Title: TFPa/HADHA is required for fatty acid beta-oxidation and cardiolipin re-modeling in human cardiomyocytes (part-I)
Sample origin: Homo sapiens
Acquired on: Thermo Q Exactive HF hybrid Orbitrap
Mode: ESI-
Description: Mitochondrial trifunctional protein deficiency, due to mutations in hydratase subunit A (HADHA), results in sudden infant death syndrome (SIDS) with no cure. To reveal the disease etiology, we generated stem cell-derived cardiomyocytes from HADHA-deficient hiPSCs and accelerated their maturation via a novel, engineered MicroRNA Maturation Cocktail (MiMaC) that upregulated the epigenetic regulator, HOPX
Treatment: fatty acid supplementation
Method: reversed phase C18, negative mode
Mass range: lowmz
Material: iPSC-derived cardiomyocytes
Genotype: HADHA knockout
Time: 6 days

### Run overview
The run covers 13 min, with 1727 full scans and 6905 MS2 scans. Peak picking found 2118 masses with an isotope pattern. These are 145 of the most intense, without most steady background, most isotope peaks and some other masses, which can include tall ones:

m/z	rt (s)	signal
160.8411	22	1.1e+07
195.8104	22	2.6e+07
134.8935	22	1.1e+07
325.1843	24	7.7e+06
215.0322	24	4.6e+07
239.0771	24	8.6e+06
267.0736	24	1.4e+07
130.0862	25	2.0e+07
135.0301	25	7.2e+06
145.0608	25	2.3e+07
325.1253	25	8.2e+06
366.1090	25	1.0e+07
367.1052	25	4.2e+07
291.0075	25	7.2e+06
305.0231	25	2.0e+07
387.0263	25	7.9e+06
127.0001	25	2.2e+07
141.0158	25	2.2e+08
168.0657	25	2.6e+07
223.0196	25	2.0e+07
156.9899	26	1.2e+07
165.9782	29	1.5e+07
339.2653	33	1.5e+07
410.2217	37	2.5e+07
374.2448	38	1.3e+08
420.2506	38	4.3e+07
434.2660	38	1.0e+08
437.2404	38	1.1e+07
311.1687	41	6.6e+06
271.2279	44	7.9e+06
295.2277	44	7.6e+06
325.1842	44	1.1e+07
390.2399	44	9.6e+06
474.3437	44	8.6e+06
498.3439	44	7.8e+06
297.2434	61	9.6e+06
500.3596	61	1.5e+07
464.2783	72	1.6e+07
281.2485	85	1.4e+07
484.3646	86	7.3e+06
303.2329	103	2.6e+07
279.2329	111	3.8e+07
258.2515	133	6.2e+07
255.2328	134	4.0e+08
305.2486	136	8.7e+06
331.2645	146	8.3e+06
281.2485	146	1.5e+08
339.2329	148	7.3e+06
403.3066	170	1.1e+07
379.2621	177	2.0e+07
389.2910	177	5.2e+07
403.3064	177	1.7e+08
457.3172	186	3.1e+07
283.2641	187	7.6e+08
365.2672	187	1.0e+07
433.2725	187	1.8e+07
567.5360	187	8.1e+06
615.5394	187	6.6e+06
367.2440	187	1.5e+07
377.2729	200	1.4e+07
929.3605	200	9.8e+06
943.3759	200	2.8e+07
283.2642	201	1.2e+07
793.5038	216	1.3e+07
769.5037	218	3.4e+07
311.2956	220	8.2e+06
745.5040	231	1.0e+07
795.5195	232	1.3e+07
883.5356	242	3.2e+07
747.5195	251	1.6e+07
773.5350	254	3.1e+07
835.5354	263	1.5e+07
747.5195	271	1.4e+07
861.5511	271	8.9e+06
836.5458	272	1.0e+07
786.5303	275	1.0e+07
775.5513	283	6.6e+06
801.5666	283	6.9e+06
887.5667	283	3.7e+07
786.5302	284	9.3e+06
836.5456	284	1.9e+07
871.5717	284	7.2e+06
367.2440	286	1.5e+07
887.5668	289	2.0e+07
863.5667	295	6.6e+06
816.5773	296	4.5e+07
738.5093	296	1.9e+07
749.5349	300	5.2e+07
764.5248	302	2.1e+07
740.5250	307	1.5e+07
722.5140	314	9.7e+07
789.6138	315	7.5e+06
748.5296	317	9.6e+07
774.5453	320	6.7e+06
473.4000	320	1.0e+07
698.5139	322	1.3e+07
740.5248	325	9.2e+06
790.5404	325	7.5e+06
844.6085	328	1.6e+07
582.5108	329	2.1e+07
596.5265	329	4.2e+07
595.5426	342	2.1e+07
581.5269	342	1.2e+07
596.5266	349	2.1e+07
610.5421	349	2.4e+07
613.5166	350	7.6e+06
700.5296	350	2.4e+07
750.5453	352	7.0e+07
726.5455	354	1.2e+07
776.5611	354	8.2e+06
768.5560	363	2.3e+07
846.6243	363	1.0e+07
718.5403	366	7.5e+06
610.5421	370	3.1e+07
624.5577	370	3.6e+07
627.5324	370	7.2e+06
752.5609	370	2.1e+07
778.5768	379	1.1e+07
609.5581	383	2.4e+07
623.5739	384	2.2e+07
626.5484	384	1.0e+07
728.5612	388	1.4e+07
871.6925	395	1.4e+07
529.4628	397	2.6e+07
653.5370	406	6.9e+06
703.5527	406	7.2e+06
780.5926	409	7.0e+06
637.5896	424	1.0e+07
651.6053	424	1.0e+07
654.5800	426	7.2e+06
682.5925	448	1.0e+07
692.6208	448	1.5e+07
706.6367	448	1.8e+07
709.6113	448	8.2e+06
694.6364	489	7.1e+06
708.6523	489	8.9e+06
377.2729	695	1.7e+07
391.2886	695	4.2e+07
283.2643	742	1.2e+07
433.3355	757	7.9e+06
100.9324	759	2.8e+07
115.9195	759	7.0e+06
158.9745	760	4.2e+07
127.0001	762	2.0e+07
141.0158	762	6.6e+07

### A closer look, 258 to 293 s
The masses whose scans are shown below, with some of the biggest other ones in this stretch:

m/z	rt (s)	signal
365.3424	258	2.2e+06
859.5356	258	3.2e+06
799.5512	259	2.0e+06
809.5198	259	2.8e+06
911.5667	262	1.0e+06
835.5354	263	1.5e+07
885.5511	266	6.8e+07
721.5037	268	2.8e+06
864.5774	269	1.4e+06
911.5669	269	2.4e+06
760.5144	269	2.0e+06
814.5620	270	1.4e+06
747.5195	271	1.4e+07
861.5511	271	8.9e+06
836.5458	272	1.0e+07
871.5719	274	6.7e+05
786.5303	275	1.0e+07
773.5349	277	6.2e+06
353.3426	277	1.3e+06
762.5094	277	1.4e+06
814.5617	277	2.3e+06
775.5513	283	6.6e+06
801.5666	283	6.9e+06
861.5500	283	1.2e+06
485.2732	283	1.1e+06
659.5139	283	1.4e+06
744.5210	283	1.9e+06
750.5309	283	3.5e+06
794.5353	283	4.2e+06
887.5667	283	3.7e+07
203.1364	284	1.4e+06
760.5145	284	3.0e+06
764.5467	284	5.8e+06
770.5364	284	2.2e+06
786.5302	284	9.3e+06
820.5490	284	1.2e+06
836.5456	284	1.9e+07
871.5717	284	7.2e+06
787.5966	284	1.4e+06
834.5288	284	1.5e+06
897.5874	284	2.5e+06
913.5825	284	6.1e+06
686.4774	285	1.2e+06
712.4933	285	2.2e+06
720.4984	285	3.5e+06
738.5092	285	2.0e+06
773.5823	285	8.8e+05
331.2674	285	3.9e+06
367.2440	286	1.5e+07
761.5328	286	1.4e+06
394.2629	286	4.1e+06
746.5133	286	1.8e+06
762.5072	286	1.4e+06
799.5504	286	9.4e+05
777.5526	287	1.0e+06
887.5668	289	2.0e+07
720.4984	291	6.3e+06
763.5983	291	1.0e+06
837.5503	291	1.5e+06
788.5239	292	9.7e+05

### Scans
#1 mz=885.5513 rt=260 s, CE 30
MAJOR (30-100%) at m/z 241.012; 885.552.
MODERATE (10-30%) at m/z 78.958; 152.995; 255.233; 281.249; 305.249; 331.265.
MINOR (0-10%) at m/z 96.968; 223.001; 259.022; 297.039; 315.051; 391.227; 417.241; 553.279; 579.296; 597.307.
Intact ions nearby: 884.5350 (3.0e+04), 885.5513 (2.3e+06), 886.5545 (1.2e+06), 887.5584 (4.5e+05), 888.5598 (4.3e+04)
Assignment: PI 38:4, C47H83O13P, [M-H]-; phosphatidylinositol by its class-specific fragments. Only the total of carbons and double bonds is known.
Annotated peaks:
m/z 152.995 C3H6O5P-
m/z 223.001 C6H8O7P-
m/z 241.012 C6H10O8P-
m/z 255.233 C16H31O2-
m/z 259.022 C6H12O9P-
m/z 281.249 C18H33O2-
m/z 305.249 C20H33O2-
m/z 315.051 C16H11O7-
m/z 331.265 C22H35O2-
m/z 391.227 C19H36O6P-
m/z 417.241 C21H38O6P-
m/z 553.279 C25H46O11P-
m/z 885.552 precursor

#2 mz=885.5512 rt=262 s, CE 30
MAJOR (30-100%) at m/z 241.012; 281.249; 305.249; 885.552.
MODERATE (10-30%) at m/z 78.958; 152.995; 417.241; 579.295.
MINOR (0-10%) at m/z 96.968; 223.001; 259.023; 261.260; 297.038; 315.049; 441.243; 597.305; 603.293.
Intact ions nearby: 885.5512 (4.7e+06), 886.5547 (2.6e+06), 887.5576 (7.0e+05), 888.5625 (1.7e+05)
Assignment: Fragments are those of a phosphatidylinositol. Mass fits PI 18:1_20:3, C47H83O13P, as [M-H]-.
Annotated peaks:
m/z 152.995 C3H6O5P-
m/z 223.001 C6H8O7P-
m/z 241.012 C6H10O8P-
m/z 259.023 C6H12O9P-
m/z 281.249 C18H33O2-
m/z 297.038 C9H14O9P-
m/z 305.249 C20H33O2-
m/z 417.241 C21H38O6P-
m/z 579.295 C27H48O11P-
m/z 597.305 C27H50O12P-
m/z 885.552 precursor

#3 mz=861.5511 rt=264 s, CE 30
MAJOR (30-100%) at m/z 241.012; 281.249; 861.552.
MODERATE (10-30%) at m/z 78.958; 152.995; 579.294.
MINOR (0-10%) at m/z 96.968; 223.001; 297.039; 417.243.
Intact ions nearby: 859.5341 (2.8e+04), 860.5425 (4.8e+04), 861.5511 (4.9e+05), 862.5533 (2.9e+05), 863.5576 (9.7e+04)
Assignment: [M-H]- of PI 18:1_18:1, C45H83O13P (rule-based lipid annotation).
Annotated peaks:
m/z 152.995 C3H6O5P-
m/z 223.001 C6H8O7P-
m/z 241.012 C6H10O8P-
m/z 281.249 C18H33O2-
m/z 417.243 C28H33O3-
m/z 579.294 C27H48O11P-
m/z 861.552 precursor

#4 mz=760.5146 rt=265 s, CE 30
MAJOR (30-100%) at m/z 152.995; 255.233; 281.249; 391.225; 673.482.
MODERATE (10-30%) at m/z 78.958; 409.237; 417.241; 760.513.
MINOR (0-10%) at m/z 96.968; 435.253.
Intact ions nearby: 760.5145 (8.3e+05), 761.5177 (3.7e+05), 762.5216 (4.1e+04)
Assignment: The fragments point to phosphatidylserine: PS 16:0_18:1, C40H76NO10P, [M-H]-.
Annotated peaks:
m/z 152.995 C3H6O5P-
m/z 255.233 C16H31O2-
m/z 281.249 C18H33O2-
m/z 391.225 C19H36O6P-
m/z 409.237 C19H38O7P-
m/z 417.241 C21H38O6P-
m/z 673.482 C37H70O8P- (loss of C3H5NO2)
m/z 760.513 precursor

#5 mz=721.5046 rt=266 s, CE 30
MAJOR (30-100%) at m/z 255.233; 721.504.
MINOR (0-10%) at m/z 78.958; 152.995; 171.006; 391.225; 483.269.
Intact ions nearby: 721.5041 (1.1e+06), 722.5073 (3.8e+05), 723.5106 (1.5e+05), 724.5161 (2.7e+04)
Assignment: The fragments point to phosphatidylglycerol (or its isomer BMP): PG 16:0_16:0, C38H75O10P, [M-H]-. The spectrum gives chain length, not branching or attachment site.
Annotated peaks:
m/z 152.995 C3H6O5P-
m/z 255.233 C16H31O2-
m/z 721.504 precursor

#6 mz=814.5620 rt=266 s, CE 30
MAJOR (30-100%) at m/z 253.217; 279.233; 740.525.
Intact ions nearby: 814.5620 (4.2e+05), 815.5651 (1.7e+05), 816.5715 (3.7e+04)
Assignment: phosphatidylcholine; PC 16:1_18:2; C42H78NO8P; [M+CH3COO]-. Chain lengths come from the fragments; sn-positions and double-bond positions are open.
Annotated peaks:
m/z 253.217 C16H29O2-
m/z 279.233 C18H31O2-
m/z 740.525 C41H75NO8P- (loss of C3H6O2)

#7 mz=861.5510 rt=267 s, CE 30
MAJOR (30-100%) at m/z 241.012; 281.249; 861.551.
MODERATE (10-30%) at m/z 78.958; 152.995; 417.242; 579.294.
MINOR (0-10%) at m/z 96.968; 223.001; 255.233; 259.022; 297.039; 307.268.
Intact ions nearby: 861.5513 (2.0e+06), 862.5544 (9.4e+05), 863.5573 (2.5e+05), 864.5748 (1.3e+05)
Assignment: Fragments are those of a phosphatidylinositol. Mass fits PI 18:1_18:1, C45H83O13P, as [M-H]-. Chain lengths come from the fragments; sn-positions and double-bond positions are open.
Annotated peaks:
m/z 152.995 C3H6O5P-
m/z 223.001 C6H8O7P-
m/z 241.012 C6H10O8P-
m/z 281.249 C18H33O2-
m/z 297.039 C9H14O9P-
m/z 417.242 C21H38O6P-
m/z 579.294 C27H48O11P-
m/z 861.551 precursor

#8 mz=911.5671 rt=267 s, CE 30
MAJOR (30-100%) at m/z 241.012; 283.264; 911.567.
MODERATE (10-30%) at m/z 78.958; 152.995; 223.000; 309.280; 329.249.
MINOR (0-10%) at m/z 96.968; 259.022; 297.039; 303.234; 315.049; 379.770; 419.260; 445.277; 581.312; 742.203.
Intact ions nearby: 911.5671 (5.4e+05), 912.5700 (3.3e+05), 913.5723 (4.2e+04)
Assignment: The fragments point to phosphatidylinositol: PI 18:0_22:5, C49H85O13P, [M-H]-.
Annotated peaks:
m/z 152.995 C3H6O5P-
m/z 241.012 C6H10O8P-
m/z 283.264 C18H35O2-
m/z 303.234 C20H31O2-
m/z 309.280 C20H37O2-
m/z 329.249 C22H33O2-
m/z 419.260 C28H35O3-
m/z 911.567 precursor

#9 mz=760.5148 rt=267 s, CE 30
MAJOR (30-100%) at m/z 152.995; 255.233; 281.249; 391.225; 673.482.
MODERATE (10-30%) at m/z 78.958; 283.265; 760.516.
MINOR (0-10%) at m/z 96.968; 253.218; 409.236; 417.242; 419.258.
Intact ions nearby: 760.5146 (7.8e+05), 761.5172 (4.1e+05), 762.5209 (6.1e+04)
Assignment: PS 16:0_18:1, C40H76NO10P, [M-H]-; phosphatidylserine by its class-specific fragments.
Annotated peaks:
m/z 152.995 C3H6O5P-
m/z 255.233 C16H31O2-
m/z 281.249 C18H33O2-
m/z 283.265 C18H35O2-
m/z 391.225 C19H36O6P-
m/z 409.236 C19H38O7P-
m/z 417.242 C21H38O6P-
m/z 673.482 C37H70O8P- (loss of C3H5NO2)
m/z 760.516 precursor

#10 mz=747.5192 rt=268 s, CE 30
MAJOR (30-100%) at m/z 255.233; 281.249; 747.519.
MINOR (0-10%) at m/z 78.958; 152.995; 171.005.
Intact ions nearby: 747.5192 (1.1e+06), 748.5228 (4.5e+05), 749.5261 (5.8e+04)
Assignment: [M-H]- of PG 16:0_18:1, C40H77O10P (rule-based lipid annotation).
Annotated peaks:
m/z 152.995 C3H6O5P-
m/z 255.233 C16H31O2-
m/z 281.249 C18H33O2-
m/z 747.519 precursor

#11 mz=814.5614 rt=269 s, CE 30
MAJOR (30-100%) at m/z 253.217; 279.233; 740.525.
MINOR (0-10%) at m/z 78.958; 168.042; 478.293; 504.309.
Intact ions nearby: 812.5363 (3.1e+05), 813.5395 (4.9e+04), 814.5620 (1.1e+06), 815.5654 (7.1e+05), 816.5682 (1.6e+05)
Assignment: [M+CH3COO]- of PC 16:1_18:2, C42H78NO8P (rule-based lipid annotation). Chain lengths come from the fragments; sn-positions and double-bond positions are open.
Annotated peaks:
m/z 253.217 C16H29O2-
m/z 279.233 C18H31O2-
m/z 740.525 C41H75NO8P- (loss of C3H6O2)

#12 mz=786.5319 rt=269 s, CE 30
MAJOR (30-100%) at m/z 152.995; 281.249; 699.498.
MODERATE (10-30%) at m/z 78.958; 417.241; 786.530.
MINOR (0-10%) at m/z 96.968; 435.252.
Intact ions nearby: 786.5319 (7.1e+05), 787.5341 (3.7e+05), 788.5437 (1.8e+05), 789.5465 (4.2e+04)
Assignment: Level 3: PS 18:1_18:1 | C42H78NO10P | [M-H]-. Double-bond positions are not determined.
Annotated peaks:
m/z 152.995 C3H6O5P-
m/z 281.249 C18H33O2-
m/z 417.241 C21H38O6P-
m/z 435.252 C21H40O7P-
m/z 699.498 C39H72O8P- (loss of C3H5NO2)
m/z 786.530 precursor

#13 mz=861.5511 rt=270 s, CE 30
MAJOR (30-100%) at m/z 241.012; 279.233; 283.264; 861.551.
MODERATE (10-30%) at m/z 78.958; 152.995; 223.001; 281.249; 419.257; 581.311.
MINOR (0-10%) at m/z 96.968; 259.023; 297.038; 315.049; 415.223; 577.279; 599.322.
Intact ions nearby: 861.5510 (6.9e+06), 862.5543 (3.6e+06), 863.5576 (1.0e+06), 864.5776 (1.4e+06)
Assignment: The fragments point to phosphatidylinositol: PI 18:0_18:2, C45H83O13P, [M-H]-.
Annotated peaks:
m/z 152.995 C3H6O5P-
m/z 223.001 C6H8O7P-
m/z 241.012 C6H10O8P-
m/z 259.023 C6H12O9P-
m/z 279.233 C18H31O2-
m/z 281.249 C18H33O2-
m/z 283.264 C18H35O2-
m/z 297.038 C9H14O9P-
m/z 419.257 C21H40O6P-
m/z 581.311 C27H50O11P-
m/z 861.551 precursor

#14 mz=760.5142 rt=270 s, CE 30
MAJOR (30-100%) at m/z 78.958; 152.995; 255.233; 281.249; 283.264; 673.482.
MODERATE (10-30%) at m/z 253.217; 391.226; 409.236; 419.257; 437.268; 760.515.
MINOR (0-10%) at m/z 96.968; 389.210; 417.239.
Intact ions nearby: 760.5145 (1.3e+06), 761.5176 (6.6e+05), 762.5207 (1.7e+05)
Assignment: Fragments are those of a phosphatidylserine. Mass fits PS 34:1, C40H76NO10P, as [M-H]-.
Annotated peaks:
m/z 152.995 C3H6O5P-
m/z 253.217 C16H29O2-
m/z 255.233 C16H31O2-
m/z 281.249 C18H33O2-
m/z 283.264 C18H35O2-
m/z 389.210 C19H34O6P-
m/z 391.226 C19H36O6P-
m/z 409.236 C19H38O7P-
m/z 419.257 C21H40O6P-
m/z 437.268 C21H42O7P-
m/z 673.482 C37H70O8P- (loss of C3H5NO2)
m/z 760.515 precursor

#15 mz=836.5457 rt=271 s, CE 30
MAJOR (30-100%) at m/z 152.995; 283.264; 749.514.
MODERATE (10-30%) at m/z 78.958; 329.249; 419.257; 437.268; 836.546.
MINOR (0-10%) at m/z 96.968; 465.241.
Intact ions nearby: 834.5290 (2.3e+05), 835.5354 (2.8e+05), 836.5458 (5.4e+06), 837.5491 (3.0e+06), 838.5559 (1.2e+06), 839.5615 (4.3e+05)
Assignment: phosphatidylserine; PS 18:0_22:5; C46H80NO10P; [M-H]-.
Annotated peaks:
m/z 152.995 C3H6O5P-
m/z 283.264 C18H35O2-
m/z 329.249 C22H33O2-
m/z 419.257 C21H40O6P-
m/z 437.268 C21H42O7P-
m/z 465.241 C25H38O6P-
m/z 749.514 C43H74O8P- (loss of C3H5NO2)
m/z 836.546 precursor

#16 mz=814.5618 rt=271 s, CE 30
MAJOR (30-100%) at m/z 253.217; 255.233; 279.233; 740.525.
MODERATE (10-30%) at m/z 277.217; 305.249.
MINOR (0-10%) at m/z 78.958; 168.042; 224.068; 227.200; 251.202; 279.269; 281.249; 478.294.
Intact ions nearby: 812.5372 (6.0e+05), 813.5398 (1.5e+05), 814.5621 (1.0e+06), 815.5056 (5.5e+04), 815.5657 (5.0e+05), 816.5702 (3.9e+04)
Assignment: The fragments point to phosphatidylcholine: PC 16:1_18:2, C42H78NO8P, [M+CH3COO]-. Double-bond positions are not determined.
Annotated peaks:
m/z 168.042 C4H11NO4P-
m/z 251.202 C16H27O2-
m/z 253.217 C16H29O2-
m/z 255.233 C16H31O2-
m/z 277.217 C18H29O2-
m/z 279.233 C18H31O2-
m/z 281.249 C18H33O2-
m/z 305.249 C20H33O2-
m/z 740.525 C41H75NO8P- (loss of C3H6O2)

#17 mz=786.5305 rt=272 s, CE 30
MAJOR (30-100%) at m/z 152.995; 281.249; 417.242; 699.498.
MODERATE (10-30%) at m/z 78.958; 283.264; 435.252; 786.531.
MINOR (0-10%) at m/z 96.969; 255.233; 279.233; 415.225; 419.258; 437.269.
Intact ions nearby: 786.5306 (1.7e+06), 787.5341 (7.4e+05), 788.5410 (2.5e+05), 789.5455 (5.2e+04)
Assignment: phosphatidylserine; PS 18:1_18:1; C42H78NO10P; [M-H]-.
Annotated peaks:
m/z 152.995 C3H6O5P-
m/z 279.233 C18H31O2-
m/z 281.249 C18H33O2-
m/z 283.264 C18H35O2-
m/z 417.242 C21H38O6P-
m/z 419.258 C21H40O6P-
m/z 435.252 C21H40O7P-
m/z 699.498 C39H72O8P- (loss of C3H5NO2)
m/z 786.531 precursor

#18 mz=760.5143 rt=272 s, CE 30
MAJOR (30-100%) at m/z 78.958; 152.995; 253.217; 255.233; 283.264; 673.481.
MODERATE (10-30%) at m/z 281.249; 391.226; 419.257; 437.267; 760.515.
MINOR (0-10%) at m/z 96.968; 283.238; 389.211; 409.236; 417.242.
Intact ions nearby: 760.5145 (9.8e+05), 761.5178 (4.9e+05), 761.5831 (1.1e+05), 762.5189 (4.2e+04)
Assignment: Level 3: PS 34:1 | C40H76NO10P | [M-H]-. Only the total of carbons and double bonds is known.
Annotated peaks:
m/z 152.995 C3H6O5P-
m/z 253.217 C16H29O2-
m/z 255.233 C16H31O2-
m/z 281.249 C18H33O2-
m/z 283.264 C18H35O2-
m/z 389.211 C19H34O6P-
m/z 391.226 C19H36O6P-
m/z 409.236 C19H38O7P-
m/z 417.242 C21H38O6P-
m/z 419.257 C21H40O6P-
m/z 437.267 C21H42O7P-
m/z 673.481 C37H70O8P- (loss of C3H5NO2)
m/z 760.515 precursor

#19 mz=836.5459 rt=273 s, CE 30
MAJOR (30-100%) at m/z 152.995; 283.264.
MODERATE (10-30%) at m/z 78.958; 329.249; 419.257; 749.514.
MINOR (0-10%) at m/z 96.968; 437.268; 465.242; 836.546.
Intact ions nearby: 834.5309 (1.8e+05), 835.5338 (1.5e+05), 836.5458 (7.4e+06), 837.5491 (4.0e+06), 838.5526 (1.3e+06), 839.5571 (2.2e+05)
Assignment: phosphatidylserine; PS 18:0_22:5; C46H80NO10P; [M-H]-.
Annotated peaks:
m/z 152.995 C3H6O5P-
m/z 283.264 C18H35O2-
m/z 329.249 C22H33O2-
m/z 419.257 C21H40O6P-
m/z 437.268 C21H42O7P-
m/z 749.514 C43H74O8P- (loss of C3H5NO2)
m/z 836.546 precursor

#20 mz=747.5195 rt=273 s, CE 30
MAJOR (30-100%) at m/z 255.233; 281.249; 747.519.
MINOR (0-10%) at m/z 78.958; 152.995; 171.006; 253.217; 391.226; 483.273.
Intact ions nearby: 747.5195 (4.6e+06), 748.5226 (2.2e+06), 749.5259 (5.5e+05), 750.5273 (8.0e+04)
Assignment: Lipid: PG 16:0_18:1 (C40H77O10P, [M-H]-).
Annotated peaks:
m/z 255.233 C16H31O2-
m/z 281.249 C18H33O2-
m/z 747.519 precursor

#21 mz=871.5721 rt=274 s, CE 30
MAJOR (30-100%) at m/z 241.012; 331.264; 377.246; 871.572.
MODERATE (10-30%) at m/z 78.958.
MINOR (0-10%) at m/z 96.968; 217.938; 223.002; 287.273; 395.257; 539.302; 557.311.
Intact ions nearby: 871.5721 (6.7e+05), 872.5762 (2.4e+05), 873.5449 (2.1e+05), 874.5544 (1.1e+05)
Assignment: Composition C47H84O12P-; not identified further. Confidence 1.00. Likely class: Glycerophospholipids.
Annotated peaks:
m/z 223.002 C6H8O7P-
m/z 241.012 C6H10O8P-
m/z 331.264 C22H35O2-
m/z 377.246 C19H38O5P-
m/z 871.572 precursor

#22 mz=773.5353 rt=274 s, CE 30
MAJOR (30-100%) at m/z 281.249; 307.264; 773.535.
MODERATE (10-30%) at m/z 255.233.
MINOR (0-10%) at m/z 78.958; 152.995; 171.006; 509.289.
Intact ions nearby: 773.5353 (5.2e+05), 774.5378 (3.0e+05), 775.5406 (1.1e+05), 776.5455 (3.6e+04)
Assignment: The fragments point to phosphatidylglycerol (or its isomer BMP): PG 18:1_18:1, C42H79O10P, [M-H]-. Double-bond positions are not determined.
Annotated peaks:
m/z 255.233 C16H31O2-
m/z 281.249 C18H33O2-
m/z 307.264 C20H35O2-
m/z 773.535 precursor

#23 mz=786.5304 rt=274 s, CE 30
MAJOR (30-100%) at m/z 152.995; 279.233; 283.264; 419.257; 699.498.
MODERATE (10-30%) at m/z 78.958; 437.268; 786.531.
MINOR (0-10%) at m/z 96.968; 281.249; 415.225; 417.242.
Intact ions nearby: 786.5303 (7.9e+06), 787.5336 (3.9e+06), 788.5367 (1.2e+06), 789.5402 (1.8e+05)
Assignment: The fragments point to phosphatidylserine: PS 18:0_18:2, C42H78NO10P, [M-H]-.
Annotated peaks:
m/z 152.995 C3H6O5P-
m/z 279.233 C18H31O2-
m/z 281.249 C18H33O2-
m/z 283.264 C18H35O2-
m/z 415.225 C21H36O6P-
m/z 419.257 C21H40O6P-
m/z 437.268 C21H42O7P-
m/z 699.498 C39H72O8P- (loss of C3H5NO2)
m/z 786.531 precursor

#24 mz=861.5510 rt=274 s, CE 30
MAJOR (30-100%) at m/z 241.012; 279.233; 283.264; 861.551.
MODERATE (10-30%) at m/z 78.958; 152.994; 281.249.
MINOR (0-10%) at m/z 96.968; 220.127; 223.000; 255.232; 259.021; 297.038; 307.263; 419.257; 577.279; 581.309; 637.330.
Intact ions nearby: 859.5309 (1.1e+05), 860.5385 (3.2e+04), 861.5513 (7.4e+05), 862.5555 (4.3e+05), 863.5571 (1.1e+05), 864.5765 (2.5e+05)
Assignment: Level 3: PI 18:0_18:2 | C45H83O13P | [M-H]-.
Annotated peaks:
m/z 223.000 C6H8O7P-
m/z 241.012 C6H10O8P-
m/z 255.232 C16H31O2-
m/z 279.233 C18H31O2-
m/z 281.249 C18H33O2-
m/z 283.264 C18H35O2-
m/z 297.038 C9H14O9P-
m/z 307.263 C20H35O2-
m/z 419.257 C21H40O6P-
m/z 581.309 C27H50O11P-
m/z 861.551 precursor

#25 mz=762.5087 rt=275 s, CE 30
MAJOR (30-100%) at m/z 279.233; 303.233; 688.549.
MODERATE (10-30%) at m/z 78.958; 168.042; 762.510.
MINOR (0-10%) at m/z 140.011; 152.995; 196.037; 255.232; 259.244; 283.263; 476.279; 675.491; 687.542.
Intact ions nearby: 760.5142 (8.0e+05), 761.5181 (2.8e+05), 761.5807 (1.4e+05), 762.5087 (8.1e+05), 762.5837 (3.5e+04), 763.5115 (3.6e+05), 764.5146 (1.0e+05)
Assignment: Level 3: PE 18:2_20:4 | C43H74NO8P | [M-H]-.
Annotated peaks:
m/z 168.042 C4H11NO4P-
m/z 259.244 C19H31-
m/z 279.233 C18H31O2-
m/z 303.233 C20H31O2-
m/z 476.279 C23H43NO7P-
m/z 762.510 precursor

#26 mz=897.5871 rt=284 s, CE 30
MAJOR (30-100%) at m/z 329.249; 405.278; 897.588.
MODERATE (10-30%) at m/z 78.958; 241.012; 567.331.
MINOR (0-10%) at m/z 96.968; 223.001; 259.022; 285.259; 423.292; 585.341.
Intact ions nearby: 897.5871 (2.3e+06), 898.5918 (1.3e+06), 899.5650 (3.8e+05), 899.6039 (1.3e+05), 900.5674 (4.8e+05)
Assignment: Composition C49H86O12P-; not identified further. Confidence 1.00. Likely class: Glycerophospholipids.
Annotated peaks:
m/z 223.001 C6H8O7P-
m/z 241.012 C6H10O8P-
m/z 285.259 C21H33-
m/z 329.249 C22H33O2-
m/z 405.278 C21H42O5P-
m/z 567.331 C27H52O10P-
m/z 585.341 C27H54O11P-
m/z 897.588 precursor

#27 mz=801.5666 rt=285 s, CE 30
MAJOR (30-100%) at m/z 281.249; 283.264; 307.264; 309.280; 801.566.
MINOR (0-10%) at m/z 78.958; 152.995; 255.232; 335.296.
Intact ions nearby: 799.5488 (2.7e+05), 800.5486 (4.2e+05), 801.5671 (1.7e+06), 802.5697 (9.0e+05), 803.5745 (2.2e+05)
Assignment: Lipid: PG 38:2 (C44H83O10P, [M-H]-). Only the total of carbons and double bonds is known.
Annotated peaks:
m/z 152.995 C3H6O5P-
m/z 255.232 C16H31O2-
m/z 281.249 C18H33O2-
m/z 283.264 C18H35O2-
m/z 307.264 C20H35O2-
m/z 309.280 C20H37O2-
m/z 335.296 C22H39O2-
m/z 801.566 precursor

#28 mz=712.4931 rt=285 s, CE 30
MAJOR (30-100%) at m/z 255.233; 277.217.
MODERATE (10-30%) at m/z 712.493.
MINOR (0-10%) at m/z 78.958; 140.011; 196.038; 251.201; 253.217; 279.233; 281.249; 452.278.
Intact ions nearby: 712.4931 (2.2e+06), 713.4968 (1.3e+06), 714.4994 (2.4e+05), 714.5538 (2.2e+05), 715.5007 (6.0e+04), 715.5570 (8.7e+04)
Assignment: PE 16:0_18:3, C39H72NO8P, [M-H]-; phosphatidylethanolamine by its class-specific fragments.
Annotated peaks:
m/z 140.011 C2H7NO4P-
m/z 196.038 C5H11NO5P-
m/z 253.217 C16H29O2-
m/z 255.233 C16H31O2-
m/z 277.217 C18H29O2-
m/z 279.233 C18H31O2-
m/z 452.278 C21H43NO7P-
m/z 712.493 precursor

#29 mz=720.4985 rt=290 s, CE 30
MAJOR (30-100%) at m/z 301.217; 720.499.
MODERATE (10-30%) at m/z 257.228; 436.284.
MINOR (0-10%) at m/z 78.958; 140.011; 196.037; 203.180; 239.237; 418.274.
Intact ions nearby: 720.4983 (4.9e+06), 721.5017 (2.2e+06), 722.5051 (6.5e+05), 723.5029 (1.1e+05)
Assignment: Lipid PE O-36:6 (C41H72NO7P, [M-H]-), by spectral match. (ether phosphatidylethanolamine).
Annotated peaks:
m/z 257.228 C19H29-
m/z 301.217 C20H29O2-
m/z 418.274 C21H41NO5P-
m/z 436.284 C21H43NO6P-
m/z 720.499 precursor

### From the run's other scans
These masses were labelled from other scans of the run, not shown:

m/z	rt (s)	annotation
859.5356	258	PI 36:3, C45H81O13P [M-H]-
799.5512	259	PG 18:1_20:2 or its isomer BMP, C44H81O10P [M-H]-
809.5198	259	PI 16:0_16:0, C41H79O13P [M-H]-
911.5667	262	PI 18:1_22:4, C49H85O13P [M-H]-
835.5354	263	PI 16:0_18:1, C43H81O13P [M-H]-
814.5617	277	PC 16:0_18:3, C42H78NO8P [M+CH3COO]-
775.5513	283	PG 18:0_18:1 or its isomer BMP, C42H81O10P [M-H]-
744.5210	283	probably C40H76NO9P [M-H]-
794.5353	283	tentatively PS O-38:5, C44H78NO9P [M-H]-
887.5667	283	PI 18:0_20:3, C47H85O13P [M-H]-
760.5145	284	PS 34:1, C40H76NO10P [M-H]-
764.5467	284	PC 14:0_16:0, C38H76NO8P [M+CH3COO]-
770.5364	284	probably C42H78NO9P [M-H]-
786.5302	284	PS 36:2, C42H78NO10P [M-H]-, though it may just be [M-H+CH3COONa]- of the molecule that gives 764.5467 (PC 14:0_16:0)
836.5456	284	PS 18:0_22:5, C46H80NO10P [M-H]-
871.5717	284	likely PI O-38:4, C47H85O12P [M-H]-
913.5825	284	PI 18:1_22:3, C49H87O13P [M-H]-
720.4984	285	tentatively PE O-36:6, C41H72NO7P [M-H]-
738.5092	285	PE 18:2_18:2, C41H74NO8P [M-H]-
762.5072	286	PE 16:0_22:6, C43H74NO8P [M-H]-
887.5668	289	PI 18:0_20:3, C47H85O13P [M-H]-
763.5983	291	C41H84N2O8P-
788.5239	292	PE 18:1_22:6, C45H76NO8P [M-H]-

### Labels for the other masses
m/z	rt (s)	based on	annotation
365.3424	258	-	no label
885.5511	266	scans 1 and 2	PI 38:4, C47H83O13P [M-H]-
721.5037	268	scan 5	PG 16:0_16:0 or its isomer BMP, C38H75O10P [M-H]-
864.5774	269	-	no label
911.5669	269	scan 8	PI 18:0_22:5, C49H85O13P [M-H]-
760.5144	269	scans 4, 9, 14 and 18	PS 16:0_18:1, C40H76NO10P [M-H]-
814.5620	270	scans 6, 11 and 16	PC 16:1_18:2, C42H78NO8P [M+CH3COO]-
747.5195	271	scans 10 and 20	PG 16:0_18:1 or its isomer BMP, C40H77O10P [M-H]-
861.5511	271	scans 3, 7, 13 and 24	PI 18:1_18:1, C45H83O13P [M-H]-
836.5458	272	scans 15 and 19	PS 18:0_22:5, C46H80NO10P [M-H]-
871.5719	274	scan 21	C47H84O12P-
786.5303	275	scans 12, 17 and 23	PS 18:1_18:1, C42H78NO10P [M-H]-
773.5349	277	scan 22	PG 18:1_18:1 or its isomer BMP, C42H79O10P [M-H]-
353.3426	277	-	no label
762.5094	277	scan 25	PE 18:2_20:4, C43H74NO8P [M-H]-
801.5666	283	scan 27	PG 38:2 or its isomer BMP, C44H83O10P [M-H]-
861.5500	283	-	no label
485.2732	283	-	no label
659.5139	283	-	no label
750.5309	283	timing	probably [M+HCOO]- of the molecule that gives 764.5467 (PC 14:0_16:0)
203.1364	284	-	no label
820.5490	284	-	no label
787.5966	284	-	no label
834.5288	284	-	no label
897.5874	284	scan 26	C49H86O12P-
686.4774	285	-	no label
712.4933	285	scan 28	PE 16:0_18:3, C39H72NO8P [M-H]-
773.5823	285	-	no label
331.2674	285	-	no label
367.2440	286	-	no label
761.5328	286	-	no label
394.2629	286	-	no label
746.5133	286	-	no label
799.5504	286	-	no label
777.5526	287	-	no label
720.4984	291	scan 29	putatively PE O-36:6, C41H72NO7P [M-H]-
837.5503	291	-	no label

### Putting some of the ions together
- At 284 s, 2 masses probably come from one molecule, PC 14:0_16:0 (C38H76NO8P): 764.5467 [M+CH3COO]- and 750.5309 [M+HCOO]-.